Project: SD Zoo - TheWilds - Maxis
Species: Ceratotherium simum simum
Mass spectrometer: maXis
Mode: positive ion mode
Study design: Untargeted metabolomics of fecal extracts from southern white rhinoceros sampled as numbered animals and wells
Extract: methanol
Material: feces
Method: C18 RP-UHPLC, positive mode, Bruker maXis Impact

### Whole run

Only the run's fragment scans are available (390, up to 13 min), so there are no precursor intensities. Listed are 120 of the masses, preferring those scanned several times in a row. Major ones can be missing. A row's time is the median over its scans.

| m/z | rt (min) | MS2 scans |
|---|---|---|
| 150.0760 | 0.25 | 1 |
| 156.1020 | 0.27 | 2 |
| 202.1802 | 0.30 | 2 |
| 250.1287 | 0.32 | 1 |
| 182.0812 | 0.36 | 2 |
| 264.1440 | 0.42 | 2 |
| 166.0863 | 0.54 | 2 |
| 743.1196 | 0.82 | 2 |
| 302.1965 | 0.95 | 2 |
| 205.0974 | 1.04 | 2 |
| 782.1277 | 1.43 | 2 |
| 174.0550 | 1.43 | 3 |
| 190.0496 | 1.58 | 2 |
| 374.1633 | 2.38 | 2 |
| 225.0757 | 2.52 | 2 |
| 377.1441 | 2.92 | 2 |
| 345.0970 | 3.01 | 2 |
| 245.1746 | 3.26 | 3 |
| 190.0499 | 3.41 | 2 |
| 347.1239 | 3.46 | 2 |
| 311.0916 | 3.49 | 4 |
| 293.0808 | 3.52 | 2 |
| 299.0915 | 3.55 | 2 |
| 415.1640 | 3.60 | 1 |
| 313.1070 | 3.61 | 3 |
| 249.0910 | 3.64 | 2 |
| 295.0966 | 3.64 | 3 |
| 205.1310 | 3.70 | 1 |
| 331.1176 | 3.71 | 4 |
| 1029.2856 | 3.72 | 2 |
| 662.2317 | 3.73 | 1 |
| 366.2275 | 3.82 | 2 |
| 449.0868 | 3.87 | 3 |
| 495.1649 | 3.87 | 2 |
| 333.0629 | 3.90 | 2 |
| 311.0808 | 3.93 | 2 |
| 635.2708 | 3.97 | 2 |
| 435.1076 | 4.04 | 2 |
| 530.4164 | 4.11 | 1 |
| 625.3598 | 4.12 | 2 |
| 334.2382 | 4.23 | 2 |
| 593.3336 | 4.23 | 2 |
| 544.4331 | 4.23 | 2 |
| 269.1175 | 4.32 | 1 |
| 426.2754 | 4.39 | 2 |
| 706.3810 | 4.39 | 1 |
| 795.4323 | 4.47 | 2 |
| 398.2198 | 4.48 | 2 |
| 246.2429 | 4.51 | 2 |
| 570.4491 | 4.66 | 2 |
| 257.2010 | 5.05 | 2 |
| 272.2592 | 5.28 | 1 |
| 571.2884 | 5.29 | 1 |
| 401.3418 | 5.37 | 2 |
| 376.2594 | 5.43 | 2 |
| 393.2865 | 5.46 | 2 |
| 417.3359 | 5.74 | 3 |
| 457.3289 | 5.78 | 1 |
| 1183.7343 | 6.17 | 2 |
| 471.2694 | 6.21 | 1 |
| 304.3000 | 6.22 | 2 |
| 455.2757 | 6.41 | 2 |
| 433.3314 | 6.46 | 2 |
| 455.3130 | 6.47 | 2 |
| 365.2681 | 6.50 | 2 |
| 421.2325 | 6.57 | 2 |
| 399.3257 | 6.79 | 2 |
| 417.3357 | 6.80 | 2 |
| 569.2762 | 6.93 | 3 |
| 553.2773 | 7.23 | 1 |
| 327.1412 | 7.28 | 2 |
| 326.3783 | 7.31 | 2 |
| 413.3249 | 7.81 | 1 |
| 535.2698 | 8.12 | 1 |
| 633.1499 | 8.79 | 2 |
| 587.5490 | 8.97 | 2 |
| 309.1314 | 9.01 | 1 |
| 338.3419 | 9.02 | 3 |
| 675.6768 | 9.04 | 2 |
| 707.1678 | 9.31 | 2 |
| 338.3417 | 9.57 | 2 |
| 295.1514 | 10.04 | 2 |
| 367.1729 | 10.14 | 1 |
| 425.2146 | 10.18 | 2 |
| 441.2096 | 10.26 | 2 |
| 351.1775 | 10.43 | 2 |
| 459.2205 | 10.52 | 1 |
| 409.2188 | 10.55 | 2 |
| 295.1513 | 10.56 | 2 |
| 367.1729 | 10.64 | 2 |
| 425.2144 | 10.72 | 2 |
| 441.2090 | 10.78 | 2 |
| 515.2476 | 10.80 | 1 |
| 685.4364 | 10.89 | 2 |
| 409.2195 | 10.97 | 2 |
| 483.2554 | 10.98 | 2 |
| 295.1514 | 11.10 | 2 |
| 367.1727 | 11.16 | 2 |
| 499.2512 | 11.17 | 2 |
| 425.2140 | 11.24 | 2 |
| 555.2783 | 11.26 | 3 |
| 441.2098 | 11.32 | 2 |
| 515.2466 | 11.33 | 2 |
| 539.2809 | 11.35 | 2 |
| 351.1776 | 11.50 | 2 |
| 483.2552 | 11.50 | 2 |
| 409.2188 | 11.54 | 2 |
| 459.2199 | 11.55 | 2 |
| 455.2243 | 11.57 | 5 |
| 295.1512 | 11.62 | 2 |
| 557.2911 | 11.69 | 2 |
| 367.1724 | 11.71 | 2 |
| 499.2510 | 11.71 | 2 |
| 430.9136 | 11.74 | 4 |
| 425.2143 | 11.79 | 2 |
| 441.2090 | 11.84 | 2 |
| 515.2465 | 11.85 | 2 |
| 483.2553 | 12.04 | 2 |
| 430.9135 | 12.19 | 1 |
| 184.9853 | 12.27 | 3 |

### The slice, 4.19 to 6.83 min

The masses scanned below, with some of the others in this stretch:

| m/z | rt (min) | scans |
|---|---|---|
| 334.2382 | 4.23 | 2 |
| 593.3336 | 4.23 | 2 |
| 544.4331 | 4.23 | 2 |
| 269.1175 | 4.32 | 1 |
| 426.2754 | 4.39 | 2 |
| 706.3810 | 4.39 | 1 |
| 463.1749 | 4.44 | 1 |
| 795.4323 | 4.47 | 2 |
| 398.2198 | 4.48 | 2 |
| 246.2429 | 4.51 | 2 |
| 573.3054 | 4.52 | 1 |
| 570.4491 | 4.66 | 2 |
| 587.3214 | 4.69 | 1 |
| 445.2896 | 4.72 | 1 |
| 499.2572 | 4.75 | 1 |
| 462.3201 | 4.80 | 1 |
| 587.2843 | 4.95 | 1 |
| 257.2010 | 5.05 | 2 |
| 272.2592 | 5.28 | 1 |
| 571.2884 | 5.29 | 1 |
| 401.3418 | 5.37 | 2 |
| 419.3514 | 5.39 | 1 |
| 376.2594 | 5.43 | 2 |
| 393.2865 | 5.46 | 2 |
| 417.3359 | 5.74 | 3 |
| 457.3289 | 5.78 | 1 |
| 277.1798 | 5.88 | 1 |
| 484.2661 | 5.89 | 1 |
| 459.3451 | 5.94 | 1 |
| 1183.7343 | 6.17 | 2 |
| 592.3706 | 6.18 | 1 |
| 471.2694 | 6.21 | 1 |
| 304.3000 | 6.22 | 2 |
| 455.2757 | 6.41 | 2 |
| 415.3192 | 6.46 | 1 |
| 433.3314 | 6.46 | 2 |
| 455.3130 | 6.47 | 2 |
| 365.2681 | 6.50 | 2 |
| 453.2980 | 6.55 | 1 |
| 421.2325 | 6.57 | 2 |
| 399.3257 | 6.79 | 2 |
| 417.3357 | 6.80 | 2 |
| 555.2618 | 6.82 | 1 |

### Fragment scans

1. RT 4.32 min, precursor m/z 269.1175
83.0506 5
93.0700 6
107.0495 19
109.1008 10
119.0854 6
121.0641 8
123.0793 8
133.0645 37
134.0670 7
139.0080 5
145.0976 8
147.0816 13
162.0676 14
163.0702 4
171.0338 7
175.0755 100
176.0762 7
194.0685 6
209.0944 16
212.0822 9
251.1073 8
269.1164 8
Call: Ion formula C17H17O3+; adduct and structure open. Confidence 1.00.
Assigned peaks:
- 269.1164 C17H17O3+ precursor
- 251.1073 C17H15O2+ loss of H2O
- 175.0755 C11H11O2+ loss of C6H6O
- 162.0676 C10H10O2+•
- 133.0645 C9H9O+
- 121.0641 C8H9O+
- 119.0854 C9H11+
- 107.0495 C7H7O+
- 93.0700 C7H9+

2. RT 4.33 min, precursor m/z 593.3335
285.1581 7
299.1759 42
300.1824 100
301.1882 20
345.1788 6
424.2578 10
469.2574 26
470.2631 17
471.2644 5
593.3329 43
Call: Ion C33H45N4O6+, likely [M+H]+ of C33H44N4O6; structure open. Confidence 0.96. Class: Tetrapyrroles and derivatives.
Assigned peaks:
- 593.3329 C33H45N4O6+ precursor
- 470.2631 C26H36N3O5+
- 469.2574 C28H37O6+
- 424.2578 C25H34N3O3+
- 300.1824 C18H24N2O2+•
- 299.1759 C18H23N2O2+
Possible structures for C33H44N4O6 [M+H]+ (probability):
- 49% Urobilinogen, CCC1=C(C)C(Cc2[nH]c(Cc3[nH]c(CC4NC(=O)C(C)=C4CC)c(C)c3CCC(=O)O)c(CCC(=O)O)c2C)NC1=O
- 4% CCC=C(C)C(Cc1[nH]c(C=C2N=C(CC3NC(=O)C(C)=C3CC)C(C)=C2CCC(=O)O)c(CCC(=O)O)c1C)NC=O
- 47% none of these

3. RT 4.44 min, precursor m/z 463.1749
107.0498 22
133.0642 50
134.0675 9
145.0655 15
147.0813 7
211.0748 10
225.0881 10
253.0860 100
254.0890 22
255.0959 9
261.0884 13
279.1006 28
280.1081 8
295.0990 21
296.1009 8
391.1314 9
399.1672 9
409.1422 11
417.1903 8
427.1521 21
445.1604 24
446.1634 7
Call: Ion formula C27H27O7+; adduct and structure open. Confidence 0.95.
Assigned peaks:
- 409.1422 C27H21O4+ loss of 3 H2O
- 391.1314 C27H19O3+
- 279.1006 C18H15O3+
- 253.0860 C16H13O3+
- 211.0748 C14H11O2+
- 147.0813 C10H11O+
- 145.0655 C10H9O+
- 133.0642 C9H9O+
- 107.0498 C7H7O+

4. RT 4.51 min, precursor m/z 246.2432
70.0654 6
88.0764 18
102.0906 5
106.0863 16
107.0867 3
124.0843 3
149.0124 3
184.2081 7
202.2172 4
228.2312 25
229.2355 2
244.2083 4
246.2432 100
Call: Ion formula C14H32NO2+; adduct and structure open. Confidence 1.00.
Assigned peaks:
- 246.2432 C14H32NO2+ precursor
- 228.2312 C14H30NO+ loss of H2O
- 202.2172 C12H28NO+ loss of C2H4O

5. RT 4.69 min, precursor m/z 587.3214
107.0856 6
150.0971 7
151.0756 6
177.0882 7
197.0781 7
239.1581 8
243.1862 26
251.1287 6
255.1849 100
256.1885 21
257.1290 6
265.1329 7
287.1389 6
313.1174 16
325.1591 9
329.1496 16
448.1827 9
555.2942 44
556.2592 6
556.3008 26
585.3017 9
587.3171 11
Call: Mass differences fit CH4O to 555.2942. Fragments with one fitting formula: 151.0756 C9H11O2+, 107.0856 C8H11+. No formula scored well. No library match.

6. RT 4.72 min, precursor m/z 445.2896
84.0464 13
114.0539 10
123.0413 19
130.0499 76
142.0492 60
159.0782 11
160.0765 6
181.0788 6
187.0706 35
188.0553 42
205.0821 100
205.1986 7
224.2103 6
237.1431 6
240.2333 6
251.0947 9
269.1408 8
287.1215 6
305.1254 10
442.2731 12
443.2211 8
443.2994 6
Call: Fragments with one fitting formula: 142.0492 C6H8NO3+, 130.0499 C5H8NO3+. No formula scored well. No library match.

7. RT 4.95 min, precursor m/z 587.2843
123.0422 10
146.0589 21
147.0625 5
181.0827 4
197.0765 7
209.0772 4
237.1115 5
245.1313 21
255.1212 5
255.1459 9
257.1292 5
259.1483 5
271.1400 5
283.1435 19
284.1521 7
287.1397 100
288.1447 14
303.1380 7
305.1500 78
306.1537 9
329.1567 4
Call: Ion C33H39N4O6+, likely [M+H]+ of C33H38N4O6; structure open. Confidence 0.95. Class: Tetrapyrroles and derivatives.
Assigned peaks:
- 305.1500 C16H21N2O4+
- 303.1380 C21H19O2+
- 287.1397 C16H19N2O3+
- 283.1435 C17H19N2O2+
- 271.1400 C11H19N4O4+
- 259.1483 C20H19+
- 257.1292 C15H17N2O2+
- 255.1459 C11H19N4O3+
- 237.1115 C13H17O4+
- 209.0772 C6H13N2O6+
- 197.0765 C5H13N2O6+
- 181.0827 C5H13N2O5+
- 146.0589 C7H6N4+•
Possible structures for C33H38N4O6 [M+H]+ (probability):
- 11% CC=C1C(=Cc2[nH]c(C=c3[nH]c(=CC4=NC(=O)C(CC)=C4C)c(C)c3CCC(=O)O)c(CCC(=O)O)c2C)N=C(O)C1C
- 89% none of these

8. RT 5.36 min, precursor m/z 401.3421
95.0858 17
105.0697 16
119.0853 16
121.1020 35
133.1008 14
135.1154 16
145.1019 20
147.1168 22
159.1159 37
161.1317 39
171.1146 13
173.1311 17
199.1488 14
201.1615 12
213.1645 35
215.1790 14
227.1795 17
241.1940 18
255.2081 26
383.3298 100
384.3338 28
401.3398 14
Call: Ion formula C27H45O2+; adduct and structure open. Confidence 0.98. Class: Steroids and steroid derivatives.
Assigned peaks:
- 401.3398 C27H45O2+ precursor
- 383.3298 C27H43O+ loss of H2O
- 241.1940 C18H25+
- 227.1795 C17H23+
- 215.1790 C16H23+
- 213.1645 C16H21+
- 199.1488 C15H19+
- 161.1317 C12H17+
- 159.1159 C12H15+
- 147.1168 C11H15+
- 145.1019 C11H13+
- 133.1008 C10H13+
- 121.1020 C9H13+
- 119.0853 C9H11+
- 105.0697 C8H9+
- 95.0858 C7H11+

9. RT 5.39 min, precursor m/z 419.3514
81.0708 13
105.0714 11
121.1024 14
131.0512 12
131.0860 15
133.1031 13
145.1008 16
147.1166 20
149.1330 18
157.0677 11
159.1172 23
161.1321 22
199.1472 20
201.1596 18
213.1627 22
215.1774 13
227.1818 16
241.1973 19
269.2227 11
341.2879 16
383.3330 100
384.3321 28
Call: Ion formula C27H47O3+; adduct and structure open. Another ion of the same compound would help confirm this.

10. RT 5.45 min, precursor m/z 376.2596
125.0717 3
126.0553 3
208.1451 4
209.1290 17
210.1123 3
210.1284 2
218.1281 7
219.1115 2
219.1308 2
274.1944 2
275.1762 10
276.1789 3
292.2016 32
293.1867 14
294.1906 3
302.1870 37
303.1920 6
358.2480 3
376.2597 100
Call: Ion formula C21H34N3O3+; adduct and structure open. Confidence 0.94. Class: Benzene and substituted derivatives.
Assigned peaks:
- 376.2597 C21H34N3O3+ precursor
- 358.2480 C21H32N3O2+ loss of H2O
- 302.1870 C17H24N3O2+ loss of C4H10O
- 293.1867 C16H25N2O3+ loss of C5H9N
- 292.2016 C16H26N3O2+ loss of C5H8O
- 275.1762 C16H23N2O2+
- 218.1281 C12H16N3O+
- 210.1123 C11H16NO3+
- 209.1290 C11H17N2O2+
- 208.1451 C11H18N3O+
- 126.0553 C6H8NO2+
- 125.0717 C6H9N2O+

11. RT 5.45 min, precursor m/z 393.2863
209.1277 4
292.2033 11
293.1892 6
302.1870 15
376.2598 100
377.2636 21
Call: [M+NH4]+ of C21H33N3O3; best candidate, uncertain: CC(C)(C)C(=O)Nc1cc(NC(=O)C(C)(C)C)cc(NC(=O)C(C)(C)C)c1. Confidence 0.67. Class: Benzene and substituted derivatives.
Assigned peaks:
- 376.2598 C21H34N3O3+ loss of NH3
- 302.1870 C19H26O3+•
- 292.2033 C18H28O3+•
- 209.1277 C11H17N2O2+
Possible structures for C21H33N3O3 [M+NH4]+ (probability):
- 67% CC(C)(C)C(=O)Nc1cc(NC(=O)C(C)(C)C)cc(NC(=O)C(C)(C)C)c1
- 5% N-[3,5-bis(2-methylbutanoylamino)phenyl]-2-methylbutanamide, CCC(C)C(=O)Nc1cc(NC(=O)C(C)CC)cc(NC(=O)C(C)CC)c1
- 28% none of these

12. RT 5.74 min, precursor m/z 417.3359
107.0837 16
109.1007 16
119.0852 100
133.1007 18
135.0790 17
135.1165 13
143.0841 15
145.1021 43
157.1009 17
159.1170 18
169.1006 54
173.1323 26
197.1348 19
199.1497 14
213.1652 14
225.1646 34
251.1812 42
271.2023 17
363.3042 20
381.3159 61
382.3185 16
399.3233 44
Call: Ion formula C27H45O3+; adduct and structure open. Confidence 1.00. Class: Steroids and steroid derivatives.
Assigned peaks:
- 381.3159 C27H41O+ loss of 2 H2O
- 363.3042 C27H39+ loss of 3 H2O
- 225.1646 C17H21+
- 173.1323 C13H17+
- 169.1006 C13H13+
- 159.1170 C12H15+
- 157.1009 C12H13+
- 145.1021 C11H13+
- 135.1165 C10H15+
- 133.1007 C10H13+
- 119.0852 C9H11+
- 109.1007 C8H13+

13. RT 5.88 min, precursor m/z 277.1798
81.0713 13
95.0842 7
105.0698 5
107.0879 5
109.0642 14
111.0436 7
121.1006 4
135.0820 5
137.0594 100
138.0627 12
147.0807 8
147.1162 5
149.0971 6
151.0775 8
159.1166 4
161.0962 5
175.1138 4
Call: Ion formula C17H25O3+; adduct and structure open. Confidence 1.00.
Assigned peaks:
- 161.0962 C11H13O+
- 159.1166 C12H15+
- 147.1162 C11H15+
- 147.0807 C10H11O+
- 137.0594 C8H9O2+
- 121.1006 C9H13+
- 111.0436 C6H7O2+
- 109.0642 C7H9O+
- 105.0698 C8H9+

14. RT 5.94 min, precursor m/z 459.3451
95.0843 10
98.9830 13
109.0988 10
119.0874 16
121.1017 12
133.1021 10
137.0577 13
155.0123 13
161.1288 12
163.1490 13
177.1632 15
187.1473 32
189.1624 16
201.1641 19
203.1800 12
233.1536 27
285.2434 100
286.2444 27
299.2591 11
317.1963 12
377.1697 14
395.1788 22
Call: Ion C29H47O4+, likely [M+H]+ of C29H46O4; structure open. Confidence 0.92.
Assigned peaks:
- 299.2591 C18H35O3+
- 285.2434 C17H33O3+
- 233.1536 C15H21O2+
- 203.1800 C15H23+
- 201.1641 C15H21+
- 187.1473 C14H19+
- 177.1632 C13H21+
- 163.1490 C12H19+
- 133.1021 C10H13+
- 121.1017 C9H13+

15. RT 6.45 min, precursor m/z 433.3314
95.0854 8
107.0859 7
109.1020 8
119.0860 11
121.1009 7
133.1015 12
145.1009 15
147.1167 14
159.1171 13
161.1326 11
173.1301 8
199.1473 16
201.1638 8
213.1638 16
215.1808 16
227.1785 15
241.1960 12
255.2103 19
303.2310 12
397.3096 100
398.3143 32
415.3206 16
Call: C27H46O5, seen as [M+H-H2O]+. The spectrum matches trihydroxycholestanoic acid, CC(CCCC(C)C1CCC2C3C(O)CC4CC(O)CCC4(C)C3CC(O)C12C)C(=O)O (MSI level 2). Class: Steroids and steroid derivatives.
Assigned peaks:
- 415.3206 C27H43O3+ loss of H2O
- 397.3096 C27H41O2+ loss of 2 H2O
- 303.2310 C20H31O2+
- 255.2103 C19H27+
- 241.1960 C18H25+
- 227.1785 C17H23+
- 213.1638 C16H21+
- 201.1638 C15H21+
- 199.1473 C15H19+
- 161.1326 C12H17+
- 159.1171 C12H15+
- 147.1167 C11H15+
- 145.1009 C11H13+
- 133.1015 C10H13+
- 121.1009 C9H13+
- 119.0860 C9H11+
- 109.1020 C8H13+
- 107.0859 C8H11+
- 95.0854 C7H11+

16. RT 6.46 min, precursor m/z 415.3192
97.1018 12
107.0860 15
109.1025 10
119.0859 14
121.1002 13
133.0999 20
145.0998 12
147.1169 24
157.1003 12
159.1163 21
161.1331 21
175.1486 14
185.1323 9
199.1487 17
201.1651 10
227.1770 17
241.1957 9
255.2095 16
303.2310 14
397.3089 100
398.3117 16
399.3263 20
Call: Elutes with scan 15, and the two masses fit one molecule, C27H46O5, as [M+H-H2O]+ there and [M+H-2H2O]+ here. So this ion is probably C27H43O3+.
Assigned peaks:
- 397.3089 C27H41O2+ loss of H2O
- 303.2310 C20H31O2+
- 241.1957 C18H25+
- 199.1487 C15H19+
- 185.1323 C14H17+
- 175.1486 C13H19+
- 161.1331 C12H17+
- 159.1163 C12H15+
- 157.1003 C12H13+
- 147.1169 C11H15+
- 121.1002 C9H13+
- 119.0859 C9H11+
- 107.0860 C8H11+
- 97.1018 C7H13+

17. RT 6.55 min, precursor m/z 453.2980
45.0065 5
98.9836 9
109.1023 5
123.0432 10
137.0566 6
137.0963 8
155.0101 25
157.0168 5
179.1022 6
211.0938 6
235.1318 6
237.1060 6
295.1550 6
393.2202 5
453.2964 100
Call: Tentative composition C27H42NaO4+. Another ion of the same compound would help confirm this. Confidence 0.74.
Assigned peaks:
- 453.2964 C27H42NaO4+ precursor
- 211.0938 C9H16NaO4+
- 137.0963 C9H13O+
- 137.0566 C6H10NaO2+

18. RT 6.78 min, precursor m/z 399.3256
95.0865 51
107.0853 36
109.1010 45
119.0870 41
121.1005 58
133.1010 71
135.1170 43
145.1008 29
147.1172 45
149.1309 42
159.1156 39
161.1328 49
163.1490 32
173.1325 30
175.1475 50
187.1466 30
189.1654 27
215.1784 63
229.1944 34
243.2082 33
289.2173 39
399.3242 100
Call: Ion formula C27H43O2+; adduct and structure open. Confidence 1.00. Class: Steroids and steroid derivatives.
Assigned peaks:
- 399.3242 C27H43O2+ precursor
- 289.2173 C19H29O2+
- 229.1944 C17H25+
- 215.1784 C16H23+
- 175.1475 C13H19+
- 173.1325 C13H17+
- 163.1490 C12H19+
- 161.1328 C12H17+
- 147.1172 C11H15+
- 145.1008 C11H13+
- 135.1170 C10H15+
- 133.1010 C10H13+
- 121.1005 C9H13+
- 109.1010 C8H13+
- 107.0853 C8H11+
- 95.0865 C7H11+

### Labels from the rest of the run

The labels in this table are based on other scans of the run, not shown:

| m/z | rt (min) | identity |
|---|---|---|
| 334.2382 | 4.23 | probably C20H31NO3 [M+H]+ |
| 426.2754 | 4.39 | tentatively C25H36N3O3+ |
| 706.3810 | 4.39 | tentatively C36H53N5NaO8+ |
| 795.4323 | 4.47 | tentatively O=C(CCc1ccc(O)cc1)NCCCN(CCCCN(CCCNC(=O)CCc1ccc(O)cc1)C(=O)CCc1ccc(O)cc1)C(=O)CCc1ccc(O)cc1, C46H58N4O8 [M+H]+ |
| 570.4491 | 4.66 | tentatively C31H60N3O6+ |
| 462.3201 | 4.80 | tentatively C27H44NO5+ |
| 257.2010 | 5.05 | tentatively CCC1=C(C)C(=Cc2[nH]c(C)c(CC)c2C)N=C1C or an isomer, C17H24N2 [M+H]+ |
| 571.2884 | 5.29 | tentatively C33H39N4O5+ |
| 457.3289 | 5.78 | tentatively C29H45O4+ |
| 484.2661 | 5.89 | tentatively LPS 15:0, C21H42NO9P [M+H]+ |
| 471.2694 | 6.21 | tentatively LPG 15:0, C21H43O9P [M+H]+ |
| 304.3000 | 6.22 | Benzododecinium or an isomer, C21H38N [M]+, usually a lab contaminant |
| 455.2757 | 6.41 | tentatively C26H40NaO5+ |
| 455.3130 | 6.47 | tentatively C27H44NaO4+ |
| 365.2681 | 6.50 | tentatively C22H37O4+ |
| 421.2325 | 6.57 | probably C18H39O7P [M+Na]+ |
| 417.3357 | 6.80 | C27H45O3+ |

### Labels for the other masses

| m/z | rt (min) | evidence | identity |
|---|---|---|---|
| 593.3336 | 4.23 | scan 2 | probably C33H44N4O6 [M+H]+ |
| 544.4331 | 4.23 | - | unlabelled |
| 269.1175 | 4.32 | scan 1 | C17H17O3+ |
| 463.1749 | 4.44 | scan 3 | C27H27O7+ |
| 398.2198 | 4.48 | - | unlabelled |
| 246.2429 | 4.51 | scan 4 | C14H32NO2+ |
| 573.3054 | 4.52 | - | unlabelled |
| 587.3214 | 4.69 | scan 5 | unlabelled |
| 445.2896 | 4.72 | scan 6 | unlabelled |
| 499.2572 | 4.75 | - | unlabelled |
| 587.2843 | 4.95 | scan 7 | probably C33H38N4O6 [M+H]+ |
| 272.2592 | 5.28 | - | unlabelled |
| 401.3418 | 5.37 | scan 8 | C27H45O2+ |
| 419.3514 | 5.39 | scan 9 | probably C27H47O3+ |
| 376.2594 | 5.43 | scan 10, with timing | probably [M+H]+ of the molecule that gives 393.2865 (C21H33N3O3), usually a lab contaminant |
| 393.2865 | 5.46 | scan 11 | tentatively CC(C)(C)C(=O)Nc1cc(NC(=O)C(C)(C)C)cc(NC(=O)C(C)(C)C)c1, C21H33N3O3 [M+NH4]+, usually a lab contaminant |
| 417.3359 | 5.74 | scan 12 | C27H45O3+ |
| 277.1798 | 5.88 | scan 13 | C17H25O3+ |
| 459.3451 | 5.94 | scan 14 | probably C29H46O4 [M+H]+ |
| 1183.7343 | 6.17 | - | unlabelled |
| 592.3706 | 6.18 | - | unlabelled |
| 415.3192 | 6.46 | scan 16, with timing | probably [M+H-2H2O]+ of the molecule that gives 433.3314 (putatively trihydroxycholestanoic acid) |
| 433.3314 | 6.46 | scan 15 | putatively trihydroxycholestanoic acid, C27H46O5 [M+H-H2O]+ |
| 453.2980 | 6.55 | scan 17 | tentatively C27H42NaO4+ |
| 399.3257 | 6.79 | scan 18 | C27H43O2+ |
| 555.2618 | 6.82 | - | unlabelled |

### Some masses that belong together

- At 5.46 min, 2 masses probably come from one molecule, tentatively CC(C)(C)C(=O)Nc1cc(NC(=O)C(C)(C)C)cc(NC(=O)C(C)(C)C)c1 (C21H33N3O3), usually a lab contaminant: 393.2865 [M+NH4]+ and 376.2594 [M+H]+.
- At 6.46 min, 2 masses probably come from one molecule, putatively trihydroxycholestanoic acid (C27H46O5): 433.3314 [M+H-H2O]+ and 415.3192 [M+H-2H2O]+.